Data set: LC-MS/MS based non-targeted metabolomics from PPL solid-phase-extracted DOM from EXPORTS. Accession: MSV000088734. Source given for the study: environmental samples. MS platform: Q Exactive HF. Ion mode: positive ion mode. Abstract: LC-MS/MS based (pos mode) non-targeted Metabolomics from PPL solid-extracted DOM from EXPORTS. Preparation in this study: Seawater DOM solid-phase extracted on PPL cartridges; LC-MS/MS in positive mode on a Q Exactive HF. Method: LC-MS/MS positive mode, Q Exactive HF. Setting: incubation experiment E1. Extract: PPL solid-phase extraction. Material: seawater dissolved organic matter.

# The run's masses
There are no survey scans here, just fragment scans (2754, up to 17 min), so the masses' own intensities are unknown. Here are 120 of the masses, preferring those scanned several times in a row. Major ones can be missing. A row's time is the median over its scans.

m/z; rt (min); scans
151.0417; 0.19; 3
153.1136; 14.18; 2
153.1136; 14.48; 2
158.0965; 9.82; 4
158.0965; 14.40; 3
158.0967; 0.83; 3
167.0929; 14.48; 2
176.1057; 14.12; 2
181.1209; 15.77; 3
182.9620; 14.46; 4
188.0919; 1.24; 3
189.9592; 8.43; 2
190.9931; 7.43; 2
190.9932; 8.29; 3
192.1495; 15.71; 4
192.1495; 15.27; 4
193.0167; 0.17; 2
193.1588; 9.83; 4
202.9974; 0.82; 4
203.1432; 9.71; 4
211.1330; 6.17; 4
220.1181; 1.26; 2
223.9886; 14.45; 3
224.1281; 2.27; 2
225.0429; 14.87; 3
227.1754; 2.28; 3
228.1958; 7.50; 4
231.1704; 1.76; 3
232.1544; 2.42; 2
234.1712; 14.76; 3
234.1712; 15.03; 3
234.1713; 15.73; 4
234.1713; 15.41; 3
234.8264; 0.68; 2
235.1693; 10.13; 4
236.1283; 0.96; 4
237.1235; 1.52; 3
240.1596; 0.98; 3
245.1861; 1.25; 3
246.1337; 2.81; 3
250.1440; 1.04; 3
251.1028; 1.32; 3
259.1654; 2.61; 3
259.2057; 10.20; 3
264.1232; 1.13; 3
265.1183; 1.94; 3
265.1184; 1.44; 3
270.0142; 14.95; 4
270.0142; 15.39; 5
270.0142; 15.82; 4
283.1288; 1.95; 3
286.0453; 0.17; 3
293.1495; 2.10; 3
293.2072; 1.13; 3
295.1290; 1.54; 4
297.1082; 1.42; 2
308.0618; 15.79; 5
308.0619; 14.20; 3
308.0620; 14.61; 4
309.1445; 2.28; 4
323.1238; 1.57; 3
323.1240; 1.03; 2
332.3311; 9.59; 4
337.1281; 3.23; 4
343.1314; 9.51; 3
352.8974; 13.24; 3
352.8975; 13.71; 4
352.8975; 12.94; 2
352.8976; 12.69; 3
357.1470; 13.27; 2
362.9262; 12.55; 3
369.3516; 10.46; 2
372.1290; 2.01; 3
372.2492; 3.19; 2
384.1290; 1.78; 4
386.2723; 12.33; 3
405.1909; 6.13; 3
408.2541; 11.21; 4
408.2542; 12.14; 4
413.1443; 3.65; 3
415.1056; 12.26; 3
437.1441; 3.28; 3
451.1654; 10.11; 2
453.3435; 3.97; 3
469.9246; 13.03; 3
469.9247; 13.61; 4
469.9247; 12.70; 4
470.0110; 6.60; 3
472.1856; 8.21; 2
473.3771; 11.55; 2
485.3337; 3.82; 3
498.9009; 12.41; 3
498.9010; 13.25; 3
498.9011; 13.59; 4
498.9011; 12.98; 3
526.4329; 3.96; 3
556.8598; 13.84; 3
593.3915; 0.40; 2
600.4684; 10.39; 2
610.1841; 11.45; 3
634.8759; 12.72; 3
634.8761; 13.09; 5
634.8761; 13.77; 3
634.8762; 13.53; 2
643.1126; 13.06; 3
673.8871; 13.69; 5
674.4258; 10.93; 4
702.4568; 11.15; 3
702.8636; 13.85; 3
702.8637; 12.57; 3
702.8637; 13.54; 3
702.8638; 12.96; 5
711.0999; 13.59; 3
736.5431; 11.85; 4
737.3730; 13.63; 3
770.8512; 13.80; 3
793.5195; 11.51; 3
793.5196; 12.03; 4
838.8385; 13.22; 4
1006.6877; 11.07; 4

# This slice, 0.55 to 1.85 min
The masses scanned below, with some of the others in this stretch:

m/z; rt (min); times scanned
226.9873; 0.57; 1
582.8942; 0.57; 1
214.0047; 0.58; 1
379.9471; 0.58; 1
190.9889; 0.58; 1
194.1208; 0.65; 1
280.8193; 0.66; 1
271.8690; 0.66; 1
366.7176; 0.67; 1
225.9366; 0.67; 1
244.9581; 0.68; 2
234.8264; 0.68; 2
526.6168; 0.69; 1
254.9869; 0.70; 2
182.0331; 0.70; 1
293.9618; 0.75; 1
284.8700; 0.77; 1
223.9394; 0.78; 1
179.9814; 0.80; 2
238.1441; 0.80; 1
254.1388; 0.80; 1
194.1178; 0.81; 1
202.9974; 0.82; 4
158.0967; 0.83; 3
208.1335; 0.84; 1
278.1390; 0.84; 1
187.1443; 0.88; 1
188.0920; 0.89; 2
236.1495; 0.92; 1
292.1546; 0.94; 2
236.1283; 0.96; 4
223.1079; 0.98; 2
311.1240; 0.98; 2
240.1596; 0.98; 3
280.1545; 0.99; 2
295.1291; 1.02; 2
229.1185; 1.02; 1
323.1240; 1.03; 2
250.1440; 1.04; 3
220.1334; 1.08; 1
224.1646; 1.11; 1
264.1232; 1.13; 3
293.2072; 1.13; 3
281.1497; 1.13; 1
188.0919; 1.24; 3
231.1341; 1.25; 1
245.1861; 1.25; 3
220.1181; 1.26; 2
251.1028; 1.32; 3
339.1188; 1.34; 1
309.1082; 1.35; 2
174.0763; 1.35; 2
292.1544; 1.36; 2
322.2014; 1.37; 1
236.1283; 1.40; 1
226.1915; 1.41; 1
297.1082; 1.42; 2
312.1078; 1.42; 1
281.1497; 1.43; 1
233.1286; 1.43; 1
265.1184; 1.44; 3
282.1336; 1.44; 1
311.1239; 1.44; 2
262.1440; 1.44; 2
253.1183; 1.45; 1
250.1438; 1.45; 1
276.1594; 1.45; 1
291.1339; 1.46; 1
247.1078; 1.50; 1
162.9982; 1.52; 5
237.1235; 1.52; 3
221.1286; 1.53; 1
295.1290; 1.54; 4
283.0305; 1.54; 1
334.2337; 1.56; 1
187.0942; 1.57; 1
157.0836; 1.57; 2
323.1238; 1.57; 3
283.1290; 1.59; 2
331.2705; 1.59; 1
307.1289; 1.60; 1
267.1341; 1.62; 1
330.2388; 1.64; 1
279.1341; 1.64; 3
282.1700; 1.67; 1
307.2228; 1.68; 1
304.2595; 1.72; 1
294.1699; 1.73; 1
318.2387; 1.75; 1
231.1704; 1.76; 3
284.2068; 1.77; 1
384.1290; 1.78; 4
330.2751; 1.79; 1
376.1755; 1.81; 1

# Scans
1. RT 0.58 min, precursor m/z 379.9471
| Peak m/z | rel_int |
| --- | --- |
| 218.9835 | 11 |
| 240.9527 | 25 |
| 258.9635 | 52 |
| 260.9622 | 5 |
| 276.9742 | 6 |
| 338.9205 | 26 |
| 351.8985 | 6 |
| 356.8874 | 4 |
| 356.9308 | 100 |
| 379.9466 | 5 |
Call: Likely inorganic or metal-containing ion. Estimated probability 0.80.

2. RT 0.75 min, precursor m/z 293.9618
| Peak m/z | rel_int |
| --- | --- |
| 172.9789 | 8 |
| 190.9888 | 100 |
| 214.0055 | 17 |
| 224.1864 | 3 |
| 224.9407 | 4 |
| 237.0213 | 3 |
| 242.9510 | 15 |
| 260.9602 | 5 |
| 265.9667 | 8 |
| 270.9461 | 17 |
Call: Likely inorganic or metal-containing ion. Estimated probability 0.80.

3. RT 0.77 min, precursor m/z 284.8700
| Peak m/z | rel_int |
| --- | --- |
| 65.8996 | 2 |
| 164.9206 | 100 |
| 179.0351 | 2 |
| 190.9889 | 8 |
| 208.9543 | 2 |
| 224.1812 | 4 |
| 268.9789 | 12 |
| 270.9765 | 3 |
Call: Likely inorganic or metal-containing ion. Estimated probability 0.65.

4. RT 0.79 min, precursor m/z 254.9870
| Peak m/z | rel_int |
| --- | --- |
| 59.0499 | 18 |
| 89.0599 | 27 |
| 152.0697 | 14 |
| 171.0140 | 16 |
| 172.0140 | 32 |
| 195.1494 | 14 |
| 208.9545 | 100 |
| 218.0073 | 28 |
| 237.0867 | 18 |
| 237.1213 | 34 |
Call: Likely inorganic or metal-containing ion. This scan alone may not settle the call. Estimated probability 0.78.

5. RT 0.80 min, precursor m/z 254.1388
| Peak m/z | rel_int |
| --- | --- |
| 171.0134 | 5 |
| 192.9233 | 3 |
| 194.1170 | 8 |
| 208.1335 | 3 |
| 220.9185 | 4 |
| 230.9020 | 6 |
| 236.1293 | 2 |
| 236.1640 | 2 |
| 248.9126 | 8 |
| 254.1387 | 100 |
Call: Composition C13H20NO4+; not identified further. Another ion of the same compound would help confirm this.

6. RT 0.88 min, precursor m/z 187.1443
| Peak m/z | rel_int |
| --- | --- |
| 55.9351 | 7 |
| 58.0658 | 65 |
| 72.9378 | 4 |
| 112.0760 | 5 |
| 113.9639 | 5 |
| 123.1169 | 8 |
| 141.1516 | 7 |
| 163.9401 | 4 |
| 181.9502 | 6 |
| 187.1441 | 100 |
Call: Tentative composition C9H19N2O2+. Estimated probability 0.59.
Ranked candidates for C9H18N2O2 [M+H]+: 2,2,6,6-tetramethyl-4-nitropiperidine, CC1(C)CC([N+](=O)[O-])CC(C)(C)N1 (0.34); not listed (0.66)
Peaks: 187.1441 C9H19N2O2+ precursor; 112.0760 C6H10NO+ (loss of C3H9NO); 58.0658 C3H8N+ (loss of C6H11NO2)

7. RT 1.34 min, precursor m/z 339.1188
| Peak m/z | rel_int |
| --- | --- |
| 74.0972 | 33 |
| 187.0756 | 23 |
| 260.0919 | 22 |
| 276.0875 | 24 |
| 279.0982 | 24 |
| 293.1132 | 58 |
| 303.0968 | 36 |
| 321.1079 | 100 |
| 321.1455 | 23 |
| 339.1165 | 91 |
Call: Tentative composition C15H19N2O7+. Estimated probability 0.88.
Peaks: 339.1165 C15H19N2O7+ precursor; 293.1132 C14H17N2O5+ (loss of CH2O2); 279.0982 C13H15N2O5+ (loss of C2H4O2); 276.0875 C14H14NO5+ (loss of CH5NO2); 260.0919 C14H14NO4+ (loss of CH5NO3); 187.0756 C12H11O2+ (loss of C3H8N2O5); 74.0972 C4H12N+

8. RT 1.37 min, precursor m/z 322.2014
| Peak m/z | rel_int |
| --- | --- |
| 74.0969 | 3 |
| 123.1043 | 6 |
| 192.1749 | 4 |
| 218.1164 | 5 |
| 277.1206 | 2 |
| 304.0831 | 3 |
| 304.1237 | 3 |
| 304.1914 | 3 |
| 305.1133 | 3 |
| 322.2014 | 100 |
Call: Tentative composition C18H28NO4+.

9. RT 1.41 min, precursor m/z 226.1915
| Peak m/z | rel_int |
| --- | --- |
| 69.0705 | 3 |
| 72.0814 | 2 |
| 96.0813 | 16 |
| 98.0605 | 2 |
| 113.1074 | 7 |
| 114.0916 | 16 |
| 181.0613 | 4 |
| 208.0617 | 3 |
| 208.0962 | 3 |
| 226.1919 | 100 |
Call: C12H24N3O+; most likely C12H23N3O as [M+H]+. No structure assigned. This scan alone may not settle the call. Estimated probability 0.71.
Peaks: 226.1919 C12H24N3O+ precursor; 114.0916 C6H12NO+ (loss of C6H12N2); 113.1074 C6H13N2+ (loss of C6H11NO); 98.0605 C5H8NO+ (loss of C7H16N2); 96.0813 C6H10N+ (loss of C6H14N2O); 72.0814 C4H10N+ (loss of C8H14N2O); 69.0705 C5H9+ (loss of C7H15N3O)

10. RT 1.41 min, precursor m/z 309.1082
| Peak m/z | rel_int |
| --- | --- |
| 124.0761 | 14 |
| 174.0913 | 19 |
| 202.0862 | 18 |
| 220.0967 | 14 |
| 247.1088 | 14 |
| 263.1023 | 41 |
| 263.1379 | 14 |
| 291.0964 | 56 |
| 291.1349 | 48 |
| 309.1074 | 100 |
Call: Tentative composition C14H17N2O6+. This scan alone may not settle the call.

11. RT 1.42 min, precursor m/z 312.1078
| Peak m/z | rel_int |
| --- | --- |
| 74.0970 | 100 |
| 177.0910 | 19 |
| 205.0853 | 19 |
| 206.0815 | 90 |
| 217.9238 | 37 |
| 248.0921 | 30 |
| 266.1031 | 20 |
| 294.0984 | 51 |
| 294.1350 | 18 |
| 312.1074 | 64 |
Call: C14H18NO7+; most likely C14H17NO7 as [M+H]+. No structure assigned. Estimated probability 0.78.
Peaks: 312.1074 C14H18NO7+ precursor; 294.0984 C14H16NO6+ (loss of H2O); 266.1031 C13H16NO5+ (loss of CH2O2); 248.0921 C13H14NO4+ (loss of CH2O2 + H2O); 206.0815 C11H12NO3+ (loss of C3H6O4); 177.0910 C11H13O2+ (loss of C3H5NO5); 74.0970 C4H12N+

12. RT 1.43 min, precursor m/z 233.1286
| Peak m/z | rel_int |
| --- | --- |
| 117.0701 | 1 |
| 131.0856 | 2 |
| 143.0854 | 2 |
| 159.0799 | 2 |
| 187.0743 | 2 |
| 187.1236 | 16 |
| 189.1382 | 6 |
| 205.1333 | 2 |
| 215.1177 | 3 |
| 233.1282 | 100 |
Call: C13H17N2O2+; most likely C13H16N2O2 as [M+H]+. No structure assigned. Estimated probability 0.74.
Peaks: 233.1282 C13H17N2O2+ precursor; 215.1177 C13H15N2O+ (loss of H2O); 205.1333 C12H17N2O+ (loss of CO); 189.1382 C12H17N2+ (loss of CO2); 187.1236 C12H15N2+ (loss of CH2O2); 143.0854 C11H11+ (loss of C2H6N2O2); 131.0856 C10H11+ (loss of C3H6N2O2); 117.0701 C9H9+ (loss of C4H8N2O2)

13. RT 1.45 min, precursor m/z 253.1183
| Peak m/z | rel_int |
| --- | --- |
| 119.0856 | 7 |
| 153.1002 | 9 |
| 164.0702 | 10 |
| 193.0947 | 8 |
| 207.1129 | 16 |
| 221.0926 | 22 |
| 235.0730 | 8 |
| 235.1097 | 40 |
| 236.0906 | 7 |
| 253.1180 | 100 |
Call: Tentative composition C12H17N2O4+.

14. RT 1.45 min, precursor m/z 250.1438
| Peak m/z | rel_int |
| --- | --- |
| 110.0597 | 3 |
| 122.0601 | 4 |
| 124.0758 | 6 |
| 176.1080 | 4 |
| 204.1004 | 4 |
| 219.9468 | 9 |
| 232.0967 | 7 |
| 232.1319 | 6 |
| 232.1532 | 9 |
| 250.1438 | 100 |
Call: Tentative composition C14H20NO3+.

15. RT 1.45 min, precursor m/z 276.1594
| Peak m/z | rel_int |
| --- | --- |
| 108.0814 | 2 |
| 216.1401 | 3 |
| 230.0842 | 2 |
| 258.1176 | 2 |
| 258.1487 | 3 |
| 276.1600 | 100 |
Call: C16H22NO3+; most likely C16H21NO3 as [M+H]+. No structure assigned.

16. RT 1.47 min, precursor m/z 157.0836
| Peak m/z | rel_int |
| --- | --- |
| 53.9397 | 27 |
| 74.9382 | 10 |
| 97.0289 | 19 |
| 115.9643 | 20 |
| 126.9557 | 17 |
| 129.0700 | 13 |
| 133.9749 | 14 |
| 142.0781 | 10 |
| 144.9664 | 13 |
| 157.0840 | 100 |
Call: Low-mass fragments fit 97.0289 C5H5O2+. Formula: undetermined. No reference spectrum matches.

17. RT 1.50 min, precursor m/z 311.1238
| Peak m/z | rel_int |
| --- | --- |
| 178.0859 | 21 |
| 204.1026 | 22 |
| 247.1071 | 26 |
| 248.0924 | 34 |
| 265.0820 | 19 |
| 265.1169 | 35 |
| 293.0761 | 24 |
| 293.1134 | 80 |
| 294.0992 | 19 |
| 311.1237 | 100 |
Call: C14H19N2O6+; most likely C14H18N2O6 as [M+H]+. No structure assigned. Estimated probability 0.82.
Ranked candidates for C14H18N2O6 [M+H]+: NC(=O)CCC(NC(Cc1ccc(O)cc1)C(=O)O)C(=O)O (0.32); Glutamyltyrosine, NC(CCC(=O)NC(Cc1ccc(O)cc1)C(=O)O)C(=O)O (0.05); NC(Cc1ccc(O)cc1C(=O)C(N)CCC(=O)O)C(=O)O (0.04); not listed (0.59)
Peaks: 311.1237 C14H19N2O6+ precursor; 293.1134 C14H17N2O5+ (loss of H2O); 265.0820 C12H13N2O5+ (loss of C2H6O); 248.0924 C13H14NO4+ (loss of CH5NO2); 204.1026 C12H14NO2+ (loss of C2H5NO4); 178.0859 C10H12NO2+ (loss of C4H7NO4)

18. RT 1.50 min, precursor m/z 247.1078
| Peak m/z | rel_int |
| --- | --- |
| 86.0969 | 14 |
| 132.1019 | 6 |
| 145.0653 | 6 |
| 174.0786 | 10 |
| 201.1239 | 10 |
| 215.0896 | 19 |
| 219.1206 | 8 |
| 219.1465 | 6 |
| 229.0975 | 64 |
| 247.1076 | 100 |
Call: C13H15N2O3+; most likely C13H14N2O3 as [M+H]+. No structure assigned. Estimated probability 0.81.
Peaks: 247.1076 C13H15N2O3+ precursor; 229.0975 C13H13N2O2+ (loss of H2O); 174.0786 C10H10N2O+•; 145.0653 C10H9O+ (loss of C3H6N2O2)

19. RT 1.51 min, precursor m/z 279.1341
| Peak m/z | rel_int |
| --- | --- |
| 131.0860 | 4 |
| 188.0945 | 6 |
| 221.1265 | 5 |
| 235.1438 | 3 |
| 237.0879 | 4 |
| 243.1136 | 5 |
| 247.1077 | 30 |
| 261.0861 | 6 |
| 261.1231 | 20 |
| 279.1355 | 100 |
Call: Tentative composition C14H19N2O4+. Estimated probability 0.76.
Peaks: 279.1355 C14H19N2O4+ precursor; 247.1077 C13H15N2O3+ (loss of CH4O); 243.1136 C14H15N2O2+ (loss of 2 H2O); 237.0879 C11H13N2O4+ (loss of C3H6); 235.1438 C13H19N2O2+ (loss of CO2); 188.0945 C11H12N2O+•; 131.0860 C10H11+ (loss of C4H8N2O4)

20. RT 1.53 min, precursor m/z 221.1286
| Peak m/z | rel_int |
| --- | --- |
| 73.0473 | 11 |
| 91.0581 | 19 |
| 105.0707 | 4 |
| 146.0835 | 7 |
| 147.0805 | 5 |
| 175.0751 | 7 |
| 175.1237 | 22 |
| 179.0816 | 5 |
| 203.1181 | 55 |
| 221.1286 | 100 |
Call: C12H17N2O2+; most likely C12H16N2O2 as [M+H]+. No structure assigned. Estimated probability 0.83.
Peaks: 221.1286 C12H17N2O2+ precursor; 203.1181 C12H15N2O+ (loss of H2O); 179.0816 C9H11N2O2+ (loss of C3H6); 175.1237 C11H15N2+ (loss of CH2O2); 175.0751 C11H11O2+ (loss of CH6N2); 147.0805 C10H11O+ (loss of C2H6N2O); 146.0835 C9H10N2+•; 105.0707 C8H9+ (loss of C4H8N2O2)

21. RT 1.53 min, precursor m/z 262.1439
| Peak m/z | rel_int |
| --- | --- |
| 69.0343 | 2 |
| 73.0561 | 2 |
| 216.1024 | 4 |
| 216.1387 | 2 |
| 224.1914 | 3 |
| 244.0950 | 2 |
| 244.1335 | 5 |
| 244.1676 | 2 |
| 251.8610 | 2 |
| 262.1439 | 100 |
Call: C15H20NO3+; most likely C15H19NO3 as [M+H]+. No structure assigned.

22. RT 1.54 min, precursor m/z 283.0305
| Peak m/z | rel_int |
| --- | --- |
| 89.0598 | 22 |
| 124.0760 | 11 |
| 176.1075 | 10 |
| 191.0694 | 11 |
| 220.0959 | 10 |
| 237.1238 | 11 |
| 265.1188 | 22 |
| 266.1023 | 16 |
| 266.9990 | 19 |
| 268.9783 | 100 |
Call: Formula: undetermined. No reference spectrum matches.

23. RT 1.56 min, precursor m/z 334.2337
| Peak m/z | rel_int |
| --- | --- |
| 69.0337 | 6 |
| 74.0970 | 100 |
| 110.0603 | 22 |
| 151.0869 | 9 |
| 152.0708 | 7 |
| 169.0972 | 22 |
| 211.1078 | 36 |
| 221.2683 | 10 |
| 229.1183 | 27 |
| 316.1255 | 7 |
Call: Low-mass fragments fit 110.0603 C6H8NO+, 74.0970 C4H12N+, 69.0337 C4H5O+. Formula candidates: C15H32N3O5+ 0.50. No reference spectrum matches.

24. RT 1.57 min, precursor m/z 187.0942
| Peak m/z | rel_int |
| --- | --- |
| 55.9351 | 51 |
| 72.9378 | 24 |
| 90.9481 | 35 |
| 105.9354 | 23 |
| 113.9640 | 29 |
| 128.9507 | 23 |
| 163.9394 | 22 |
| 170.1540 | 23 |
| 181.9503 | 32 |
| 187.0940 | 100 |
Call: Formula: undetermined. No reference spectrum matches.

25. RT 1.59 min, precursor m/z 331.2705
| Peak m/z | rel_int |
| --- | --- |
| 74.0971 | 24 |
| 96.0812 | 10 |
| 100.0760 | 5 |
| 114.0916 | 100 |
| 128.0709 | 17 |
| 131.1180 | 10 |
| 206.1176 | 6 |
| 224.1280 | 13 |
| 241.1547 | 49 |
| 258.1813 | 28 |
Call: Tentative composition C16H35N4O3+. Another ion of the same compound would help confirm this. Estimated probability 0.76.
Peaks: 258.1813 C12H24N3O3+ (loss of C4H11N); 131.1180 C6H15N2O+; 128.0709 C6H10NO2+; 114.0916 C6H12NO+; 100.0760 C5H10NO+; 96.0812 C6H10N+; 74.0971 C4H12N+

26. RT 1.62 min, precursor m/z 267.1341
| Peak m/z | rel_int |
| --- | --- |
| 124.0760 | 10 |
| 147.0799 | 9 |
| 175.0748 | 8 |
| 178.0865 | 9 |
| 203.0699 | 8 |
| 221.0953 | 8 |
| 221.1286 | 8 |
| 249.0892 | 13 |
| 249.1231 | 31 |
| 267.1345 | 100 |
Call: C13H19N2O4+; most likely C13H18N2O4 as [M+H]+. No structure assigned. Estimated probability 0.81.
Ranked candidates for C13H18N2O4 [M+H]+: COc1cc(OC)nc(C2CCCCC2C(=O)O)n1 (0.20); not listed (0.80)
Peaks: 267.1345 C13H19N2O4+ precursor; 249.1231 C13H17N2O3+ (loss of H2O); 221.1286 C12H17N2O2+ (loss of CH2O2); 203.0699 C12H11O3+; 178.0865 C10H12NO2+ (loss of C3H7NO2); 147.0799 C10H11O+ (loss of C3H8N2O3); 124.0760 C7H10NO+ (loss of C6H9NO3)

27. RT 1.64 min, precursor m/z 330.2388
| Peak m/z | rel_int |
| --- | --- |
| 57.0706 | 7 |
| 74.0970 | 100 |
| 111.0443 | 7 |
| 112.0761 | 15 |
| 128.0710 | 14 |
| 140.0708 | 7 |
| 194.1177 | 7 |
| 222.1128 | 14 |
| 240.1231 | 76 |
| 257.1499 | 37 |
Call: Composition C16H32N3O4+; not identified further. This scan alone may not settle the call. Estimated probability 0.92.
Peaks: 257.1499 C12H21N2O4+ (loss of C4H11N); 140.0708 C7H10NO2+ (loss of C9H22N2O2); 128.0710 C6H10NO2+; 112.0761 C6H10NO+; 111.0443 C6H7O2+; 74.0970 C4H12N+; 57.0706 C4H9+

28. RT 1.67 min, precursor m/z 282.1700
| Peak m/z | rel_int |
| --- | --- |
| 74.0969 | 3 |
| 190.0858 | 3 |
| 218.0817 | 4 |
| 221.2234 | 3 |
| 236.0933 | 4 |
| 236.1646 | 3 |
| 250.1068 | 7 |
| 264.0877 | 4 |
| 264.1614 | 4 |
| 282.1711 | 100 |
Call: Tentative composition C15H24NO4+.

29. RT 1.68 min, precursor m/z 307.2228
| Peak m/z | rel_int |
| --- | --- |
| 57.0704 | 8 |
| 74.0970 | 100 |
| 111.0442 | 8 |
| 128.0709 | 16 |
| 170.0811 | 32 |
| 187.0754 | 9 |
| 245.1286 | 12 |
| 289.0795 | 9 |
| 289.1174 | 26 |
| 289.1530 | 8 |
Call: Low-mass fragments fit 74.0970 C4H12N+, 57.0704 C4H9+. Formula: undetermined. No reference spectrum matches.

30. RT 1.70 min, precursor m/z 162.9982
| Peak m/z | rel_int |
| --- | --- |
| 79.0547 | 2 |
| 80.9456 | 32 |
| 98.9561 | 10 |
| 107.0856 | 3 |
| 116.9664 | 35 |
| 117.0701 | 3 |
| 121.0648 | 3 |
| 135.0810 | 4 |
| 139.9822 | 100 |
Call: Likely inorganic or metal-containing ion. Estimated probability 0.80.

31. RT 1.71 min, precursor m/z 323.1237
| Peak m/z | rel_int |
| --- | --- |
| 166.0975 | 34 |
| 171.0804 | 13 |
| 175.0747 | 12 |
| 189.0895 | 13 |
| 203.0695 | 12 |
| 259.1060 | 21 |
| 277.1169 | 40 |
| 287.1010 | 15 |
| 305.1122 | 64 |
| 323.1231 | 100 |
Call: Composition C15H19N2O6+; not identified further. This scan alone may not settle the call.

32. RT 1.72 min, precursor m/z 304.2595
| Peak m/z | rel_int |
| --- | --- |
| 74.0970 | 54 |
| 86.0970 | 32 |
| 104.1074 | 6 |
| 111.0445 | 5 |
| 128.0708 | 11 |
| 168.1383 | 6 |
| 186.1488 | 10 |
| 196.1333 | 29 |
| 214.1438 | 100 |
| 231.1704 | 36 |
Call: Tentative composition C15H34N3O3+. Another ion of the same compound would help confirm this. Estimated probability 0.76.
Peaks: 231.1704 C11H23N2O3+ (loss of C4H11N); 186.1488 C10H20NO2+ (loss of C5H14N2O); 128.0708 C6H10NO2+; 111.0445 C6H7O2+; 104.1074 C5H14NO+; 86.0970 C5H12N+; 74.0970 C4H12N+

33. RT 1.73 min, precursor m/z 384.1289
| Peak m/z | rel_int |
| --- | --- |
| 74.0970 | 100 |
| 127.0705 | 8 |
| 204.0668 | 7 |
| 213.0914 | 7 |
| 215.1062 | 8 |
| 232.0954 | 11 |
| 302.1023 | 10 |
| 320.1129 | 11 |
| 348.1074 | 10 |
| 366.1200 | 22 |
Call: C17H22NO9+; most likely C17H21NO9 as [M+H]+. No structure assigned. This scan alone may not settle the call. Estimated probability 0.78.
Peaks: 366.1200 C17H20NO8+ (loss of H2O); 320.1129 C16H18NO6+ (loss of CH2O2 + H2O); 302.1023 C16H16NO5+; 213.0914 C14H13O2+ (loss of C3H9NO7); 204.0668 C11H10NO3+ (loss of C6H12O6); 74.0970 C4H12N+

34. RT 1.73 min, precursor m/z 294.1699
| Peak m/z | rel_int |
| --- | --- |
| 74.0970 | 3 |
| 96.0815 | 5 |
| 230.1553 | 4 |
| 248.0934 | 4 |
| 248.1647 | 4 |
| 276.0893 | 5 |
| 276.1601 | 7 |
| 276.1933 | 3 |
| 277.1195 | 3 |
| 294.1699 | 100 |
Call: Composition C16H24NO4+; not identified further.

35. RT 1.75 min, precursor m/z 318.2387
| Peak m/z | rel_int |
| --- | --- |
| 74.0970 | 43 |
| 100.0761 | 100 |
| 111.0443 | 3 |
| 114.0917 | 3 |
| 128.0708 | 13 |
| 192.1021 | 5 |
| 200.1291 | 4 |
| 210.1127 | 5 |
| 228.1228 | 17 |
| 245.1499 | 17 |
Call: C15H32N3O4+; most likely C15H28N2O4 as [M+NH4]+. No structure assigned. This scan alone may not settle the call. Estimated probability 0.81.
Peaks: 245.1499 C11H21N2O4+ (loss of C4H11N); 128.0708 C6H10NO2+ (loss of C9H22N2O2); 100.0761 C5H10NO+; 74.0970 C4H12N+

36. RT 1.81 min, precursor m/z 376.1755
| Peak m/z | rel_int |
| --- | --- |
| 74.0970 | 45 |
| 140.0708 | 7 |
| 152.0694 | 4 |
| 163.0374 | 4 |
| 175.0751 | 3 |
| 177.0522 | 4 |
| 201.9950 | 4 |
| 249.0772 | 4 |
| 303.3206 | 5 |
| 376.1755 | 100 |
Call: Low-mass fragments fit 140.0708 C7H10NO2+, 74.0970 C4H12N+. Formula: undetermined. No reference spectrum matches.

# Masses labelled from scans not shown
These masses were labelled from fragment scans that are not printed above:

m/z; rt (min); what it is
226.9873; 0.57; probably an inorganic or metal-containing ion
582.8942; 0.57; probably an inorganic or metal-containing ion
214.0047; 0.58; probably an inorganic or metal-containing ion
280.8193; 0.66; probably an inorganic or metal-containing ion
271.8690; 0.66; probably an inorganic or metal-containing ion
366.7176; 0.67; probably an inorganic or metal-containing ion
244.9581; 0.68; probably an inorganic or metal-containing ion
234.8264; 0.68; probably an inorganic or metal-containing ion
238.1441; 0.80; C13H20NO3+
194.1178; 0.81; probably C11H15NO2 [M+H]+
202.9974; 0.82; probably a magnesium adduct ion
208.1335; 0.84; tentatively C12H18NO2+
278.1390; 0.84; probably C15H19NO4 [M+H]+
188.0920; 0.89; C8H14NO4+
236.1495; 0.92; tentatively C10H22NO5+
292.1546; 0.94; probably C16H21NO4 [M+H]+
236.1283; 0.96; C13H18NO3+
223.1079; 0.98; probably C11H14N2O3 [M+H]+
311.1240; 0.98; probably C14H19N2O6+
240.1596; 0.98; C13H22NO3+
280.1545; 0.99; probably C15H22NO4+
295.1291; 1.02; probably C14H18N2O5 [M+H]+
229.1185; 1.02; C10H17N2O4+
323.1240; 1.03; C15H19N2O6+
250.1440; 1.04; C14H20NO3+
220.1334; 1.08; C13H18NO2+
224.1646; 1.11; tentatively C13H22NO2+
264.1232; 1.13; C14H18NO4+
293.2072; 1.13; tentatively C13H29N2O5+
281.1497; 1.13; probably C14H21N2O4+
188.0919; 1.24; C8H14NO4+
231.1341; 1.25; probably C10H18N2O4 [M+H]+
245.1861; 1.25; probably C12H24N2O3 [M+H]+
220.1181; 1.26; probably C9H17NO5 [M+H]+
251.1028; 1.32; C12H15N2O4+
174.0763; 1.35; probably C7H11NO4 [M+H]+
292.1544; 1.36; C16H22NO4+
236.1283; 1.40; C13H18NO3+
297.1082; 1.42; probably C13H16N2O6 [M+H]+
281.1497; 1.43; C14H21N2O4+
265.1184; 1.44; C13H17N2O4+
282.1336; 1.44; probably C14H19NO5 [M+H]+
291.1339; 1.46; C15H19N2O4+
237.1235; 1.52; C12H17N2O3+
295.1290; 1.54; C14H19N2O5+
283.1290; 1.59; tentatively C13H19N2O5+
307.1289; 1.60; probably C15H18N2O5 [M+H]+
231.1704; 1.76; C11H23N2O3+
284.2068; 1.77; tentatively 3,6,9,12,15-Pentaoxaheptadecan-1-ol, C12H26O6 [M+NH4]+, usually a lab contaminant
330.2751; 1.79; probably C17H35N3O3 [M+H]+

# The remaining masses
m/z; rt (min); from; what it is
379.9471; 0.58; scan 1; probably an inorganic or metal-containing ion
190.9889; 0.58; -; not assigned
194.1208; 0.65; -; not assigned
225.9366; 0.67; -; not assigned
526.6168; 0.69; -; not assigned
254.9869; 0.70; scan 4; probably an inorganic or metal-containing ion
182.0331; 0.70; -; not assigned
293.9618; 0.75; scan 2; probably an inorganic or metal-containing ion
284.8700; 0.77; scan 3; probably an inorganic or metal-containing ion
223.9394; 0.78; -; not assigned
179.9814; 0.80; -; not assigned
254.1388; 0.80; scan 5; probably C13H20NO4+
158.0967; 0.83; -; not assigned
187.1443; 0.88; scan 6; tentatively C9H19N2O2+
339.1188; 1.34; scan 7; tentatively C15H19N2O7+
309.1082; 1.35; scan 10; tentatively C14H17N2O6+
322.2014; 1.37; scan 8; tentatively C18H28NO4+
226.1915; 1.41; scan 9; probably C12H23N3O [M+H]+
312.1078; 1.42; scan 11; probably C14H17NO7 [M+H]+
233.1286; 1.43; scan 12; probably C13H16N2O2 [M+H]+
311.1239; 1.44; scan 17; probably C14H18N2O6 [M+H]+
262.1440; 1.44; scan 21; probably C15H19NO3 [M+H]+
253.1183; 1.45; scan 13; tentatively C12H17N2O4+
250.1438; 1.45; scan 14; tentatively C14H20NO3+
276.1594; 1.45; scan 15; probably C16H21NO3 [M+H]+
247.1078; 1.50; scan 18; probably C13H14N2O3 [M+H]+
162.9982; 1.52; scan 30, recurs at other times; probably an inorganic or metal-containing ion (perhaps background, or a peak's tail)
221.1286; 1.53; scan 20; probably C12H16N2O2 [M+H]+
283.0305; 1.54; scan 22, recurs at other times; not assigned (perhaps background, or a peak's tail)
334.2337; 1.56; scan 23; not assigned
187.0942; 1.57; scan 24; not assigned
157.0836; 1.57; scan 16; not assigned
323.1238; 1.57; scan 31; probably C15H19N2O6+
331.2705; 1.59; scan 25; tentatively C16H35N4O3+
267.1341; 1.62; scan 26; probably C13H18N2O4 [M+H]+
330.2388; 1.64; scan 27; probably C16H32N3O4+
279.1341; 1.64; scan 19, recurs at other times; tentatively C14H19N2O4+ (perhaps background, or a peak's tail)
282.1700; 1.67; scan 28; tentatively C15H24NO4+
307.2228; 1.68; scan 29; not assigned
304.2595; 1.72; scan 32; tentatively C15H34N3O3+
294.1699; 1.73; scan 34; probably C16H24NO4+
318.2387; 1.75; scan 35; probably C15H28N2O4 [M+NH4]+
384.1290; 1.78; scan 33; probably C17H21NO9 [M+H]+
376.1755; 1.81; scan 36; not assigned